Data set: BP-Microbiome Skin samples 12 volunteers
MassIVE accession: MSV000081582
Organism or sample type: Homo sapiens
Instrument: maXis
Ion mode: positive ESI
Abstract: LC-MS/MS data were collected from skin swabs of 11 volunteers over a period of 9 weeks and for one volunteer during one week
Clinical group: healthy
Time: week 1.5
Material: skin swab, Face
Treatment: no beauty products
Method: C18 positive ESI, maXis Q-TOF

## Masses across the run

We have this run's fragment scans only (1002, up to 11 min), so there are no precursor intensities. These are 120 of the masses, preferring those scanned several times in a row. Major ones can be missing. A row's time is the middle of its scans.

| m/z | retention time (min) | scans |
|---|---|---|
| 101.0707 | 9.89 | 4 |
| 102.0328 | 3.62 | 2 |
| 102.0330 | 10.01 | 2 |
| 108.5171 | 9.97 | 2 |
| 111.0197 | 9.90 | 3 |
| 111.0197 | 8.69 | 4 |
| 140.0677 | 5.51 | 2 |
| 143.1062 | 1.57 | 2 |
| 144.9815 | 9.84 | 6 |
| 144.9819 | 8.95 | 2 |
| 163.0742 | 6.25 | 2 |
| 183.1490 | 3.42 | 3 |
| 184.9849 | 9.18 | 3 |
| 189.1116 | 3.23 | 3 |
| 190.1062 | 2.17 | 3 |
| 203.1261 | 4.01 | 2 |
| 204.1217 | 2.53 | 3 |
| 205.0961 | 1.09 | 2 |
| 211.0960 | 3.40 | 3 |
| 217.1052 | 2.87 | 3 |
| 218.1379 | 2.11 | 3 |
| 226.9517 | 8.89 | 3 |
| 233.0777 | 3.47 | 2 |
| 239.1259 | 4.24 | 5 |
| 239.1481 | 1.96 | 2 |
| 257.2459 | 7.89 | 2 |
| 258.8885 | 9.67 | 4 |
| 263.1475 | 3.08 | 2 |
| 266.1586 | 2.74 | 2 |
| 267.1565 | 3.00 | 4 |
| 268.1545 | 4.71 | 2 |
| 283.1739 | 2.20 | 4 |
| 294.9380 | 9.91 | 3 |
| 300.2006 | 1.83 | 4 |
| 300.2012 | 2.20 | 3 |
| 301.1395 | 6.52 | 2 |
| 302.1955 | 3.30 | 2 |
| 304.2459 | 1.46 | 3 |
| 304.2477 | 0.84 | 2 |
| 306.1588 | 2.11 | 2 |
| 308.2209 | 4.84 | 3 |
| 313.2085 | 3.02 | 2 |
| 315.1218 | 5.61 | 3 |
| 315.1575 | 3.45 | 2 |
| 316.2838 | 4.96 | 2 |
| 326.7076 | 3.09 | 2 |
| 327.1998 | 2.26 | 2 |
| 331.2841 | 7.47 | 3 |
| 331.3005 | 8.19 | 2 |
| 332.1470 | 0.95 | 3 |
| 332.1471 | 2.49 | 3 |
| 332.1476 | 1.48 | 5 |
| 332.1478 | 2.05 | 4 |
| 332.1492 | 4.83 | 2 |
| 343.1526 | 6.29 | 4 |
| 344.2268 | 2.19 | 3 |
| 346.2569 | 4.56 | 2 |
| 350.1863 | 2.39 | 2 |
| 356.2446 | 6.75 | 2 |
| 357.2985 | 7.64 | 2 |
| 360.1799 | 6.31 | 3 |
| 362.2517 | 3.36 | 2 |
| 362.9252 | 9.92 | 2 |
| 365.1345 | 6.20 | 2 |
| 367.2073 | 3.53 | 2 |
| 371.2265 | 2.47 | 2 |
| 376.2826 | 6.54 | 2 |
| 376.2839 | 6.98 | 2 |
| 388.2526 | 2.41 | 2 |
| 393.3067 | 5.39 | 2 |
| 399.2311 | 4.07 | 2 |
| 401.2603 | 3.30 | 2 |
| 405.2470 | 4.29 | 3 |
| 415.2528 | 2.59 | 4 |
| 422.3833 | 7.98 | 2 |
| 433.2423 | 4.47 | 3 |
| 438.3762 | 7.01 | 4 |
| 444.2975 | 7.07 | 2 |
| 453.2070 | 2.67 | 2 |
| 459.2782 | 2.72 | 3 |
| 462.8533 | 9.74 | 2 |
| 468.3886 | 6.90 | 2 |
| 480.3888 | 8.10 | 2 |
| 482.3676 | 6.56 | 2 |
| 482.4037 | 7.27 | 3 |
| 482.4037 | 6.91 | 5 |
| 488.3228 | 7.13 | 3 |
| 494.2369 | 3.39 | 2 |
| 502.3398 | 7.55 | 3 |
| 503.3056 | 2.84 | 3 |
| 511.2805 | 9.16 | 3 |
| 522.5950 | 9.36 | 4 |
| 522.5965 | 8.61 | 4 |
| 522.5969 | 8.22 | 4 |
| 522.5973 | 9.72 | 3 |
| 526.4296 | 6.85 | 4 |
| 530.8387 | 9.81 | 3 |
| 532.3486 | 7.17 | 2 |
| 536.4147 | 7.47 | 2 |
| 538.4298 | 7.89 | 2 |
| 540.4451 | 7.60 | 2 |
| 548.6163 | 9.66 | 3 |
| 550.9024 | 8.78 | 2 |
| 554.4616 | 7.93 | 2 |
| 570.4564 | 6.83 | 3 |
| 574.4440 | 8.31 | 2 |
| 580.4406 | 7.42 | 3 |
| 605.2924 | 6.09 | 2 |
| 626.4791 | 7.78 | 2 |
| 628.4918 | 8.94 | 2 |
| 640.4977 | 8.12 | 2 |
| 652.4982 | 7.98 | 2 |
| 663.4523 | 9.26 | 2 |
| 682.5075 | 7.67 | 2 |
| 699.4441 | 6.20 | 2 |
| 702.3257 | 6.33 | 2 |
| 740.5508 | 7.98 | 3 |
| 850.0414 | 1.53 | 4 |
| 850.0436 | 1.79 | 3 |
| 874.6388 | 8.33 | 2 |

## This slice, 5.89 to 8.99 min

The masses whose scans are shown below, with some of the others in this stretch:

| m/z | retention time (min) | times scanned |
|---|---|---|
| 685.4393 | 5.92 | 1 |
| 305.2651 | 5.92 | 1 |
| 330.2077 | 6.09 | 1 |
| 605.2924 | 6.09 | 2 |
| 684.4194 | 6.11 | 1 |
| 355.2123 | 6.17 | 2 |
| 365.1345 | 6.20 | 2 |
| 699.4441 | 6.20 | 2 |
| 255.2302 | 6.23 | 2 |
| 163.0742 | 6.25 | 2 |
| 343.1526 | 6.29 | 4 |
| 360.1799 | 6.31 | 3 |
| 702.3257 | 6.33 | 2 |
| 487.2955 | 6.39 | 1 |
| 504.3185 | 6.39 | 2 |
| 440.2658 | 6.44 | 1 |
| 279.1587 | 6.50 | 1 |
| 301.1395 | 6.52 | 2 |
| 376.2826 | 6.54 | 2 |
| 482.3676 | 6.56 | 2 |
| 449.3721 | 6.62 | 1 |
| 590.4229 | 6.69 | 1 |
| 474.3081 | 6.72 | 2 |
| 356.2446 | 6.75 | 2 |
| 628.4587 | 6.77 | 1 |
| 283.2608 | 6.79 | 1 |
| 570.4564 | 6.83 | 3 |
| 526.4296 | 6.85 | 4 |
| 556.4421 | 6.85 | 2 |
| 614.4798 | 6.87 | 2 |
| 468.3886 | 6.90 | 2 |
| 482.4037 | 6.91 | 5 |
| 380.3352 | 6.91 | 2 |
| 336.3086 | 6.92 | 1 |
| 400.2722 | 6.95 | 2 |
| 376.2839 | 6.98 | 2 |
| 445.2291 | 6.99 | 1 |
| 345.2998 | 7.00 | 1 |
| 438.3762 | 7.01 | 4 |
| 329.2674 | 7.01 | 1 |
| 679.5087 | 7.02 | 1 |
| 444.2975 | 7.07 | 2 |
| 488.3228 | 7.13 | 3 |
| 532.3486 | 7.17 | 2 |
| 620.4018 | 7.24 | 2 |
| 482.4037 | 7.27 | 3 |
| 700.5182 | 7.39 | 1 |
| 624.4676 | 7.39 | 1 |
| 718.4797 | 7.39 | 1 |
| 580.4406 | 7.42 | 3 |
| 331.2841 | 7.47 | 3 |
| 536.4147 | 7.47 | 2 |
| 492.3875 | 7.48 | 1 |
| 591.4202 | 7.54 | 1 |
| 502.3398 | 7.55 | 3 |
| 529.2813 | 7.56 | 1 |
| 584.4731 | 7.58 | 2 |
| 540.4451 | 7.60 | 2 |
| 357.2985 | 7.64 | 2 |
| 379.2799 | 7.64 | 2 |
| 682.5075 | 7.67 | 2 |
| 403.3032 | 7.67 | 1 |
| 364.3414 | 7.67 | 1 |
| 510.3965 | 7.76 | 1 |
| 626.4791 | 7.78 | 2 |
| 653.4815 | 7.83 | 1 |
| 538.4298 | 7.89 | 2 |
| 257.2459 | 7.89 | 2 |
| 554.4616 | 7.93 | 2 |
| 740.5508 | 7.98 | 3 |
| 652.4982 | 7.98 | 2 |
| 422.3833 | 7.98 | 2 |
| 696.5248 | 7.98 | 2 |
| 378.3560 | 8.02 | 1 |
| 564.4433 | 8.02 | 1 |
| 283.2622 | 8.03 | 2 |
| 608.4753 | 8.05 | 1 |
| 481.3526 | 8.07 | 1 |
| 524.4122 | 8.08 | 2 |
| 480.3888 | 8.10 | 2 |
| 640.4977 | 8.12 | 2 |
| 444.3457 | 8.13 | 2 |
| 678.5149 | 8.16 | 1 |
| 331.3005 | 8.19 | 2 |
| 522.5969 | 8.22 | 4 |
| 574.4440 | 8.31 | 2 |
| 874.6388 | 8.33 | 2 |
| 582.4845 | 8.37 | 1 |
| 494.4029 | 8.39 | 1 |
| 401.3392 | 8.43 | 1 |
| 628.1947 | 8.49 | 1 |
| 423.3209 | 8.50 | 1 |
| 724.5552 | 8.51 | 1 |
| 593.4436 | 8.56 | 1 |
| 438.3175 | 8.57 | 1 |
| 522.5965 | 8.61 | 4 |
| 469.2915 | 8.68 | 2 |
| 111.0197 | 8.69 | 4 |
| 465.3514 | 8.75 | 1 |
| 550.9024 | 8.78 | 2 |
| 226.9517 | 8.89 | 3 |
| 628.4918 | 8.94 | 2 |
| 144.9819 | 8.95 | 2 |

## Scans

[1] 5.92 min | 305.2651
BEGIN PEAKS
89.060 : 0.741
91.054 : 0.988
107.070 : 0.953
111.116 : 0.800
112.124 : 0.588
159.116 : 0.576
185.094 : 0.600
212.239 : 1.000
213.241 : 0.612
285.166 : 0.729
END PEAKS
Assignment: Fragments with one fitting formula: 107.070 C4H11O3+, 89.060 C4H9O2+. Commonly read as 89.060 (polyethylene glycol unit), though other structures fit.

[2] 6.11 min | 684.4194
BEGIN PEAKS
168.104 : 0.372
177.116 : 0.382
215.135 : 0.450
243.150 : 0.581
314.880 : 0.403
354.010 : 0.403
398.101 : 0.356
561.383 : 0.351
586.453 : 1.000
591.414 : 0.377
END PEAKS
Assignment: No confident match or formula.

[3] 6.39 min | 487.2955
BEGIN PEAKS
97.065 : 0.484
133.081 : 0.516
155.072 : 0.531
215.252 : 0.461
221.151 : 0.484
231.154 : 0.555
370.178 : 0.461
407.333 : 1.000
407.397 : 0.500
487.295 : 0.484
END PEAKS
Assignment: Best ion formula, uncertain: C22H47O9S+. Another ion of the same compound would help confirm this. Much of the strong signal is not assigned to this ion.

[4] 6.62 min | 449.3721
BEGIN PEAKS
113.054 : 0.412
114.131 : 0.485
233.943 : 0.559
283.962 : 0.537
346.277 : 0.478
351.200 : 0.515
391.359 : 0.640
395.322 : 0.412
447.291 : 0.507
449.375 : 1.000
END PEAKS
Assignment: Best ion formula, uncertain: C25H50N2NaO3+. This scan alone may not settle the call. Much of the strong signal is not assigned to this ion.

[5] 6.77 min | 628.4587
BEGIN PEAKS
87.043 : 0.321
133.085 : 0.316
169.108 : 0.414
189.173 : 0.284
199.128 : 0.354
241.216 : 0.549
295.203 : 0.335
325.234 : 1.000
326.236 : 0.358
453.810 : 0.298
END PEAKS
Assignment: Fragments with one fitting formula: 87.043 C4H7O2+.

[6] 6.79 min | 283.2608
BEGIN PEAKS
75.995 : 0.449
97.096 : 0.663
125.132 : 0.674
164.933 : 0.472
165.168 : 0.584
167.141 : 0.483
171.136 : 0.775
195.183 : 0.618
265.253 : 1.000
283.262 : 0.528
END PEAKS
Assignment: Best ion formula, uncertain: C18H35O2+. This scan alone may not settle the call. Much of the strong signal is not assigned to this ion.

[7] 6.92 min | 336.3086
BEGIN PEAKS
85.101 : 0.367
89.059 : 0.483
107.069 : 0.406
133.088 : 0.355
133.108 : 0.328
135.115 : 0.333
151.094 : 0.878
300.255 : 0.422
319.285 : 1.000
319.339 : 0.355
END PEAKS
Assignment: Ion formula C18H42NO4+; adduct and structure open. This scan alone may not settle the call. Much of the strong signal is not assigned to this ion.

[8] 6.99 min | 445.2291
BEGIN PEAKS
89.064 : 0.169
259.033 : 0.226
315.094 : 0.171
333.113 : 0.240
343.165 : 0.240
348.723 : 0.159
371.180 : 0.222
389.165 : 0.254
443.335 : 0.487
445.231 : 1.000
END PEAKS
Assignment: Best ion formula, uncertain: C20H39NaO7P+. Another ion of the same compound would help confirm this.

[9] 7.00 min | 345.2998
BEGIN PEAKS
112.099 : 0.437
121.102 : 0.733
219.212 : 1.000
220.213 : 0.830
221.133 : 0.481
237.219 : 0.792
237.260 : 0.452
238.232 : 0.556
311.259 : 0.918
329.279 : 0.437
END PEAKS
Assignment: Fragments with one fitting formula: 121.102 C9H13+.

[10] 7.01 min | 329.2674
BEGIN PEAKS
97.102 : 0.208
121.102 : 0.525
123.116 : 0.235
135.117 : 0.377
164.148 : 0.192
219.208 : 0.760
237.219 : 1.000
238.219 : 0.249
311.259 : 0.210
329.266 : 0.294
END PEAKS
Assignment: Likely the lipid MG 16:1 (C19H36O4, [M+H]+). Confidence 0.74.
Assigned peaks:
- m/z 329.266 C19H37O4+ precursor
- m/z 311.259 C19H35O3+ loss of H2O
- m/z 237.219 C16H29O+ loss of C3H8O3
- m/z 135.117 C10H15+
- m/z 123.116 C9H15+
- m/z 121.102 C9H13+
- m/z 97.102 C7H13+

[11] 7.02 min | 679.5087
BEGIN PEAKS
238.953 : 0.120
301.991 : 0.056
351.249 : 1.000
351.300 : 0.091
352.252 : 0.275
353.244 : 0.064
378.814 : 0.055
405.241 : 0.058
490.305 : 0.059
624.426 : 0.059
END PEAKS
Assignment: Appears at about the same time as scan 10, and together they fit one molecule, C19H36O4, as [M+H]+ there and [2M+Na]+ here. Tentatively the lipid MG 16:1 (C19H36O4, [2M+Na]+). Another ion of the same compound would help confirm this. Confidence 0.67.
Assigned peaks:
- m/z 351.249 C19H36NaO4+

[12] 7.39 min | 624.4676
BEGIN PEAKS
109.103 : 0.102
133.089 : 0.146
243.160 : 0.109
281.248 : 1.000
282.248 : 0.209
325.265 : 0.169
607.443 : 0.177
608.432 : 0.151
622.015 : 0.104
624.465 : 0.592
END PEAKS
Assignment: Neutral losses: NH3 to 607.443.

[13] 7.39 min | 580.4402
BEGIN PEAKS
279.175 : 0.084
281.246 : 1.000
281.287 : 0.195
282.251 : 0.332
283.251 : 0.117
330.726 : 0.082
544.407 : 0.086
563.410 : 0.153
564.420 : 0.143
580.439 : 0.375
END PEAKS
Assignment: Neutral losses: NH3 to 563.410.

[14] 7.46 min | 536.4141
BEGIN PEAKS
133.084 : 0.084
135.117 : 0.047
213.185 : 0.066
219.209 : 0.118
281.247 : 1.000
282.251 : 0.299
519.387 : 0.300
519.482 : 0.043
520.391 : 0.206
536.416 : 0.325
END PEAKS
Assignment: Neutral losses: NH3 to 519.387.

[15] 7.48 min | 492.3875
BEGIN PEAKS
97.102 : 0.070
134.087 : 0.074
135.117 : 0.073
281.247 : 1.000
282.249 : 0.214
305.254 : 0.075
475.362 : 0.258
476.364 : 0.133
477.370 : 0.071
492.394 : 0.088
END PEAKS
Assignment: Neutral losses: NH3 to 475.362. Fragments with one fitting formula: 135.117 C10H15+, 97.102 C7H13+.

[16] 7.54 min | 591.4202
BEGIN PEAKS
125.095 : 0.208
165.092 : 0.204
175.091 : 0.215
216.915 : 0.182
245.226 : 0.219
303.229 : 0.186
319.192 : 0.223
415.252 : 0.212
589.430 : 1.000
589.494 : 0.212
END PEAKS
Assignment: Best ion formula, uncertain: C35H59O7+. This scan alone may not settle the call. Much of the strong signal is not assigned to this ion.

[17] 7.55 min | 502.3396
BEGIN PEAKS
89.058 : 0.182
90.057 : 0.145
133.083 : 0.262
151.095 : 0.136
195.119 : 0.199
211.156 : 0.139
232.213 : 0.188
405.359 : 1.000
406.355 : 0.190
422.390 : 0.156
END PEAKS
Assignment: Best ion formula, uncertain: C22H44N7O6+. This spectrum alone may not be enough to confirm it.

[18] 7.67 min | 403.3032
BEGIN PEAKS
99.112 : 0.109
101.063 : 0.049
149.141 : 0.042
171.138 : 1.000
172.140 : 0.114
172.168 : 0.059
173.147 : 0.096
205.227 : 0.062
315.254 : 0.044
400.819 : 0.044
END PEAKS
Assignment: [M+H]+ of C22H42O6; a weak lead is Triethylene glycol bis(2-ethylhexanoate), CCCCC(CC)C(=O)OCCOCCOCCOC(=O)C(CC)CCCC or something close to it. This scan alone may not settle the call. Confidence 0.59.
Assigned peaks:
- m/z 315.254 C18H35O4+ loss of C4H8O2
- m/z 171.138 C10H19O2+
Chance of each structure for C22H42O6 [M+H]+:
- 0.45 Triethylene glycol bis(2-ethylhexanoate), CCCCC(CC)C(=O)OCCOCCOCCOC(=O)C(CC)CCCC
- 0.04 CCCCC(CC)C(=O)OC(C)OCCOC(C)OC(=O)C(CC)CCCC
- 0.03 CCCC(CCC)C(=O)OCCOCCOCCOC(=O)C(CCC)CCC (in silico)
- 0.48 none of these

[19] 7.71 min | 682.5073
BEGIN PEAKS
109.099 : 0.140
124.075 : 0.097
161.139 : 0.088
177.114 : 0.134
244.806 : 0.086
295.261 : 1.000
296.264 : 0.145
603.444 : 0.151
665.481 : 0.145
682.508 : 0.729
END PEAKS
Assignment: Neutral losses: NH3 to 665.481. Fragments with one fitting formula: 161.139 C6H17N4O+.

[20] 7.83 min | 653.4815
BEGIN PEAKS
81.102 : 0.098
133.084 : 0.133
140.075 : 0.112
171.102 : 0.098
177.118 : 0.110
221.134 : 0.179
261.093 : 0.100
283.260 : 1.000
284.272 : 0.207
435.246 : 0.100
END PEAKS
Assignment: Best ion formula, uncertain: C34H69O11+. This scan alone may not settle the call. Much of the strong signal is not assigned to this ion.

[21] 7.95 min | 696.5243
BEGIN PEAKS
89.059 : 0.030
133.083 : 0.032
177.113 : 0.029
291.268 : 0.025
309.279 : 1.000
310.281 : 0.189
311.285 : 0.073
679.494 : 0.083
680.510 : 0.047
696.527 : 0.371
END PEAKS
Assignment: [M+NH4]+ of C36H70O11; a weak lead is CCCCCCCCC=CCCCCCCCC(=O)OCCOCCOCCOCCOCCOCCOCCOCCOCCO or something close to it. Confidence 0.66.
Assigned peaks:
- m/z 696.527 C36H74NO11+ precursor
- m/z 679.494 C36H71O11+ loss of NH3
- m/z 309.279 C20H37O2+

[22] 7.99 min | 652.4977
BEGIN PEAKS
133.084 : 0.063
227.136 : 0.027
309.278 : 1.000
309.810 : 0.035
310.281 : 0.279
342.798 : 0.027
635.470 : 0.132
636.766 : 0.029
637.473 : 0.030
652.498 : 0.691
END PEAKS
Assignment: [M+NH4]+ of C34H66O10; a weak lead is CCCCCCCCC=CCCCCCCCC(=O)OCCOCCOCCOCCOCCOCCOCCOCCO or something close to it. Confidence 0.57. Likely class: Fatty Acyls.
Assigned peaks:
- m/z 652.498 C34H70NO10+ precursor
- m/z 635.470 C34H67O10+ loss of NH3
- m/z 309.278 C20H37O2+

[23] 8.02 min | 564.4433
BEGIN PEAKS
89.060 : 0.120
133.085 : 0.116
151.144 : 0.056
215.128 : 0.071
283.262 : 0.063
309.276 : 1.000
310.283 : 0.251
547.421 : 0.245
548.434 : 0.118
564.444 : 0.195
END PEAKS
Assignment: Fragments with one fitting formula: 89.060 C4H9O2+.

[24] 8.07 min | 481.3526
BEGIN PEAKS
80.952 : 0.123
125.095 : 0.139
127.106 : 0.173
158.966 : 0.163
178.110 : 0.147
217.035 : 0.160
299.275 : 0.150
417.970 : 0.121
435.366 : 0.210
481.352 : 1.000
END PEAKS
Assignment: Best ion formula, uncertain: C26H50NaO6+. Another ion of the same compound would help confirm this.

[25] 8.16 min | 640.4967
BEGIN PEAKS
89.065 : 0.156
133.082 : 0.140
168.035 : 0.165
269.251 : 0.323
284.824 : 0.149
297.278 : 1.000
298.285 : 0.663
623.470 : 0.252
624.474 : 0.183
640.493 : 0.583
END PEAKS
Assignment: Best ion formula, uncertain: C33H70NO10+. This scan alone may not settle the call.

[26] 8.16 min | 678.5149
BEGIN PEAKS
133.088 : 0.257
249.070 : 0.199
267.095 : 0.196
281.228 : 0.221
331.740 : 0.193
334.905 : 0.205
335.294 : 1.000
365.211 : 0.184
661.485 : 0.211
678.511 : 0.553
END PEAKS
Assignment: Best ion formula, uncertain: C34H73NNaO10+. Another ion of the same compound would help confirm this.

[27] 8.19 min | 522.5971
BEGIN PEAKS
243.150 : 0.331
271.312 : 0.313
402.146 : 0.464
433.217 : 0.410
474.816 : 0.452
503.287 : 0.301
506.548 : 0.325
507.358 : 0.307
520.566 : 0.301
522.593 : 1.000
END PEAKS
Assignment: Best ion formula, uncertain: C36H76N+. This scan alone may not settle the call. Much of the strong signal is not assigned to this ion.

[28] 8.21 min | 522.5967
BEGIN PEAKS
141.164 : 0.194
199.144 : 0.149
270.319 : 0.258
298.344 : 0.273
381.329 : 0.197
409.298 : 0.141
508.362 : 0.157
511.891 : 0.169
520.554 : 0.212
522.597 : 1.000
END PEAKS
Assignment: Best ion formula, uncertain: C36H76N+.

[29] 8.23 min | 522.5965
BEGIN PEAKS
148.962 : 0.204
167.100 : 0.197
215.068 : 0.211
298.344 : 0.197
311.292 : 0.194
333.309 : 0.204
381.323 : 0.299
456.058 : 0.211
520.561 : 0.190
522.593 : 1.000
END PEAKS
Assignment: Best ion formula, uncertain: C36H76N+. Much of the strong signal is not assigned to this ion.

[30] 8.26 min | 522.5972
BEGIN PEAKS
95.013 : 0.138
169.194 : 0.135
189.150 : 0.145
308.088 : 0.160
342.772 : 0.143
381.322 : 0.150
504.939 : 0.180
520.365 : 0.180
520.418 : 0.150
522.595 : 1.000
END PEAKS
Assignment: Best ion formula, uncertain: C36H76N+. Much of the strong signal is not assigned to this ion.

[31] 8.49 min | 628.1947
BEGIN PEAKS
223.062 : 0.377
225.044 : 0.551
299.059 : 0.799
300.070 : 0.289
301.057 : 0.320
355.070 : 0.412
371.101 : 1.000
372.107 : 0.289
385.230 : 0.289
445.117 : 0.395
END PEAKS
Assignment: Not annotated.

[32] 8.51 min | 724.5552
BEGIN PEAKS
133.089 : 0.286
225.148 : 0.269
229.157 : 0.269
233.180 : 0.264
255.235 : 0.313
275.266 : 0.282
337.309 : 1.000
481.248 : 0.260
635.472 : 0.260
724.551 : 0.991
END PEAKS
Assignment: Unknown.

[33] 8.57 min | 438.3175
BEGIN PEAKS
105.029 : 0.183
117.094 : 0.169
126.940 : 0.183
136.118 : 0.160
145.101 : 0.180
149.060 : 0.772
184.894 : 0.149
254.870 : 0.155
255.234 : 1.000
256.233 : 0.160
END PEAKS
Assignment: Best ion formula, uncertain: C25H44NO5+. This scan alone may not settle the call. Much of the strong signal is not assigned to this ion.

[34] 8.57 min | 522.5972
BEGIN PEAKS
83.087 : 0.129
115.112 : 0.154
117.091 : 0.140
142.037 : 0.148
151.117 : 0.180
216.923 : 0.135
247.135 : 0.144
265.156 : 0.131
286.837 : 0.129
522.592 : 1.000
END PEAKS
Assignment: Best ion formula, uncertain: C36H76N+. Much of the strong signal is not assigned to this ion.

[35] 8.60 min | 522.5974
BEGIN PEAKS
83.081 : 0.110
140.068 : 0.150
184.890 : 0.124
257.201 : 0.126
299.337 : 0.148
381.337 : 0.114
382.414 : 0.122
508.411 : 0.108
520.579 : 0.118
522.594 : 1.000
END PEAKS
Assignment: Best ion formula, uncertain: C36H76N+.

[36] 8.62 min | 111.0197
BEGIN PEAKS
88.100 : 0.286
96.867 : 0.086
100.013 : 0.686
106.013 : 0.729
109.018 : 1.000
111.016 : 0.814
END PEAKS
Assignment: Best ion formula, uncertain: C2H8O3P+. This scan alone may not settle the call.

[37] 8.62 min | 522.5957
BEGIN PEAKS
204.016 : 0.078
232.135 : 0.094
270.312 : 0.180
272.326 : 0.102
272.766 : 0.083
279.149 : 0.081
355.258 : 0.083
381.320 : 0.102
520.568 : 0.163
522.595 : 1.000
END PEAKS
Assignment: Best ion formula, uncertain: C36H76N+. This scan alone may not settle the call.

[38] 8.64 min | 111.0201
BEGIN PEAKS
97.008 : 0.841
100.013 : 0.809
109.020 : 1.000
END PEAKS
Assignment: Best ion formula, uncertain: C2H8O3P+. This scan alone may not settle the call.

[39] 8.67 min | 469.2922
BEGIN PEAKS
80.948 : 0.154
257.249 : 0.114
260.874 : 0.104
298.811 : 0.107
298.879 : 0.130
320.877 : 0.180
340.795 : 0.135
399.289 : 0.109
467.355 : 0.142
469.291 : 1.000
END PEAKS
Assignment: Best ion formula, uncertain: C27H42NaO5+. Another ion of the same compound would help confirm this.

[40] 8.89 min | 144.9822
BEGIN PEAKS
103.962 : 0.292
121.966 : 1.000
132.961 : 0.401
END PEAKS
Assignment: Best ion formula, uncertain: C5H2N2NaS+. This scan alone may not settle the call. Much of the strong signal is not assigned to this ion.

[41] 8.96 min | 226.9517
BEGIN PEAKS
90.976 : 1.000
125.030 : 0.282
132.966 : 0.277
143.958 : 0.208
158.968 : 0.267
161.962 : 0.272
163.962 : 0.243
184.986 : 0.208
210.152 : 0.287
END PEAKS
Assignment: Reads as salt cluster ion. This scan alone may not settle the call. Confidence 0.78.

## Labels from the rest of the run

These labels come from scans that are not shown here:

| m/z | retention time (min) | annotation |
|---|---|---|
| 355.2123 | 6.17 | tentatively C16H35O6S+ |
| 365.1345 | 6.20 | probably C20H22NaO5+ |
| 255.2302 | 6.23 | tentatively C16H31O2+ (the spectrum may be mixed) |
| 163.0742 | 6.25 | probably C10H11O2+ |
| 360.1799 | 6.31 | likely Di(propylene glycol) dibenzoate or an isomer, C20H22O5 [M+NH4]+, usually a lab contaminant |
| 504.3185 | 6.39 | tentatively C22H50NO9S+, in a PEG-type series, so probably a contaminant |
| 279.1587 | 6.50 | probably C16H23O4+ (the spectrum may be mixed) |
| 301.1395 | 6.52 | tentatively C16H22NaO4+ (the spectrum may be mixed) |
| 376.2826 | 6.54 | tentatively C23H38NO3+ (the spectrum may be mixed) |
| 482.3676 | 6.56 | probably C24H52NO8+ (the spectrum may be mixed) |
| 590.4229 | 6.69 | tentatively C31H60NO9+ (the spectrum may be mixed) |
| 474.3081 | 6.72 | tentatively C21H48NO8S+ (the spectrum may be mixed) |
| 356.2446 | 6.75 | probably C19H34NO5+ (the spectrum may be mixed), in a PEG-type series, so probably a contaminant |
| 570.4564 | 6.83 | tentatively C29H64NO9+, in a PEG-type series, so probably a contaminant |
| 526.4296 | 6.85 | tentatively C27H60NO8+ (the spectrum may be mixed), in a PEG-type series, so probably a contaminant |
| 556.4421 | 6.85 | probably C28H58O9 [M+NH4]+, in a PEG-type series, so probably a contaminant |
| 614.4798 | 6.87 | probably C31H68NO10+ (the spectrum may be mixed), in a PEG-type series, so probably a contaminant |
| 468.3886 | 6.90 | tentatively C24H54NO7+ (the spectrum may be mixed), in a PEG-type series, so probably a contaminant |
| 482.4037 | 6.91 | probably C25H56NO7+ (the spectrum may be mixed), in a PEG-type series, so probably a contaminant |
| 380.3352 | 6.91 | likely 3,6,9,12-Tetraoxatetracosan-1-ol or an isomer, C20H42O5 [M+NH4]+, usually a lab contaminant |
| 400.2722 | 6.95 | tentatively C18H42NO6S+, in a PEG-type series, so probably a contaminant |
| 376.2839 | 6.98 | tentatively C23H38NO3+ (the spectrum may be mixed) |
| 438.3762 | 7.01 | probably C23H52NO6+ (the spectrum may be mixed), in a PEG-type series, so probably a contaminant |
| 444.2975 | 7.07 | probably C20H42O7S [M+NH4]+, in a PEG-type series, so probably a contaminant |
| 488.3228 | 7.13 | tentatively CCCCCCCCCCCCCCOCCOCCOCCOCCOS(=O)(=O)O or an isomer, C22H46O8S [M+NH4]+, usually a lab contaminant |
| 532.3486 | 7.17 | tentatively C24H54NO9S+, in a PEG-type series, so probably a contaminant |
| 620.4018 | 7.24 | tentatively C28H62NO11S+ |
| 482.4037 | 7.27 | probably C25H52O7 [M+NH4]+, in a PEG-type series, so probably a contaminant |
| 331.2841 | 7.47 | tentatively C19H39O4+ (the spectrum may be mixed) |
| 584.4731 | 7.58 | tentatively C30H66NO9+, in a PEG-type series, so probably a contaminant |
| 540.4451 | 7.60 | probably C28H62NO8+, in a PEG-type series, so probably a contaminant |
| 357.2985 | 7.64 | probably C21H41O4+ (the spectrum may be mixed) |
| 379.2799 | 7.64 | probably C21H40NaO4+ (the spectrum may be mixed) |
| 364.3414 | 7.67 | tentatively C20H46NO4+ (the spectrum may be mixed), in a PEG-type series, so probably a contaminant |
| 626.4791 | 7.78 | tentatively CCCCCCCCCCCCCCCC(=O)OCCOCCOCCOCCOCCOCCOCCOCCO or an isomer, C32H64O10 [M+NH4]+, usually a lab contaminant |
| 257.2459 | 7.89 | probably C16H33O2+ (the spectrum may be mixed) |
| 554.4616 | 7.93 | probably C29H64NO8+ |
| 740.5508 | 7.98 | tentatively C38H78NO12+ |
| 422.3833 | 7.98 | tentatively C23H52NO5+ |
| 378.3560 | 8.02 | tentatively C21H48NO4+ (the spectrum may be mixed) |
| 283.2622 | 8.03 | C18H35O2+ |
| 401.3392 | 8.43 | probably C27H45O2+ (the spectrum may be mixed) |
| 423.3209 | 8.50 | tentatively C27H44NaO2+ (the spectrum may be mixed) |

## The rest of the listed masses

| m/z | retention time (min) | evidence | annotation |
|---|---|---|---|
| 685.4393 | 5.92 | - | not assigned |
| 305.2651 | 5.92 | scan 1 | not assigned |
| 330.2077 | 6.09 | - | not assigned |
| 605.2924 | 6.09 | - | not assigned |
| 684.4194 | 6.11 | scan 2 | not assigned |
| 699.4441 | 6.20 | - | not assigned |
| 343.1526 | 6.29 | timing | probably [M+H]+ of the molecule that gives 360.1799 (likely Di(propylene glycol) dibenzoate or an isomer), usually a lab contaminant |
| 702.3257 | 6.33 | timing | probably [2M+NH4]+ of the molecule that gives 360.1799 (likely Di(propylene glycol) dibenzoate or an isomer), usually a lab contaminant |
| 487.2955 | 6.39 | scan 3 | tentatively C22H47O9S+ (the spectrum may be mixed) |
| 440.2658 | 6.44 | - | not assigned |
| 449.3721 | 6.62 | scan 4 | tentatively C25H50N2NaO3+ (the spectrum may be mixed) |
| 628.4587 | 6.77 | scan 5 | not assigned |
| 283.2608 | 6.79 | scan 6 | tentatively C18H35O2+ (the spectrum may be mixed) |
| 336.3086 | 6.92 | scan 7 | probably C18H42NO4+ (the spectrum may be mixed), in a PEG-type series, so probably a contaminant |
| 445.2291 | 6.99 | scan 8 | tentatively C20H39NaO7P+ |
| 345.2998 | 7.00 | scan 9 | not assigned |
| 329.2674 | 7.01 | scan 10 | likely MG 16:1, C19H36O4 [M+H]+ |
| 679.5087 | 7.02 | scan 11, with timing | probably [2M+Na]+ of the molecule that gives 329.2674 (likely MG 16:1) |
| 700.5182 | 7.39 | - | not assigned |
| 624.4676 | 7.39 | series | likely a PEG-type polymer or detergent, one of a series with steps of C2H4O |
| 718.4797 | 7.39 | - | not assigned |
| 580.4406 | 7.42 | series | likely a PEG-type polymer or detergent, one of a series with steps of C2H4O |
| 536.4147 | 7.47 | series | likely a PEG-type polymer or detergent, one of a series with steps of C2H4O |
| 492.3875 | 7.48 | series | likely a PEG-type polymer or detergent, one of a series with steps of C2H4O |
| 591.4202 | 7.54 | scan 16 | tentatively C35H59O7+ (the spectrum may be mixed) |
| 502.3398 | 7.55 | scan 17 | tentatively C22H44N7O6+ |
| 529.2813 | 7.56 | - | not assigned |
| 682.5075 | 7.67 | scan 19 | not assigned |
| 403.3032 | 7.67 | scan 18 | tentatively Triethylene glycol bis(2-ethylhexanoate) or an isomer, C22H42O6 [M+H]+, usually a lab contaminant |
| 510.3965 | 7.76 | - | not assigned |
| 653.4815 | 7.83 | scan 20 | tentatively C34H69O11+ (the spectrum may be mixed) |
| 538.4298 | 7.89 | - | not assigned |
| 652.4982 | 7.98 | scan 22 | tentatively CCCCCCCCC=CCCCCCCCC(=O)OCCOCCOCCOCCOCCOCCOCCOCCO or an isomer, C34H66O10 [M+NH4]+, usually a lab contaminant |
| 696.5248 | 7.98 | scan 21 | tentatively CCCCCCCCC=CCCCCCCCC(=O)OCCOCCOCCOCCOCCOCCOCCOCCOCCO or an isomer, C36H70O11 [M+NH4]+, usually a lab contaminant |
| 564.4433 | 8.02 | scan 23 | not assigned |
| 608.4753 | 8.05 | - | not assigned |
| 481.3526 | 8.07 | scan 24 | tentatively C26H50NaO6+ |
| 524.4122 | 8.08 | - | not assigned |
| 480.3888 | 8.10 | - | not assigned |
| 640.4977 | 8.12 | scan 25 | tentatively C33H70NO10+, in a PEG-type series, so probably a contaminant |
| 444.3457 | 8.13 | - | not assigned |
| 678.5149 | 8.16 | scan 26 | tentatively C34H73NNaO10+ |
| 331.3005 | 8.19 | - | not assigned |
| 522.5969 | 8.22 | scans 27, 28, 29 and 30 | tentatively C36H76N+ (the spectrum may be mixed) |
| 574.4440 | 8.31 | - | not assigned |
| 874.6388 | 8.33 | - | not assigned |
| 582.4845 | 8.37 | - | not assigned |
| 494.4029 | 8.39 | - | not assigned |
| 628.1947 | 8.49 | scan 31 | not assigned |
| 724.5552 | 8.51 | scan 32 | not assigned |
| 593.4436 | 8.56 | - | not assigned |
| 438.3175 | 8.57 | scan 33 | tentatively C25H44NO5+ (the spectrum may be mixed) |
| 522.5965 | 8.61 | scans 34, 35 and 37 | tentatively C36H76N+ (the spectrum may be mixed) |
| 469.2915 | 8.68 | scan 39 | tentatively C27H42NaO5+ |
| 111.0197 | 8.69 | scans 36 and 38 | tentatively C2H8O3P+ |
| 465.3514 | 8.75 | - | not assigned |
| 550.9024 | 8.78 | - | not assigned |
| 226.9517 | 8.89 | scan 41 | probably a salt cluster ion |
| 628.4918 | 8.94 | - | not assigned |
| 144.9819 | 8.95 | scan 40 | tentatively C5H2N2NaS+ (the spectrum may be mixed) |

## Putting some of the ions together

- At 6.31 min, 3 masses probably come from one molecule, likely Di(propylene glycol) dibenzoate or an isomer (C20H22O5), usually a lab contaminant: 360.1799 [M+NH4]+, 343.1526 [M+H]+ and 702.3257 [2M+NH4]+.
- At 7.01 min, 2 masses probably come from one molecule, likely MG 16:1 (C19H36O4): 329.2674 [M+H]+ and 679.5087 [2M+Na]+.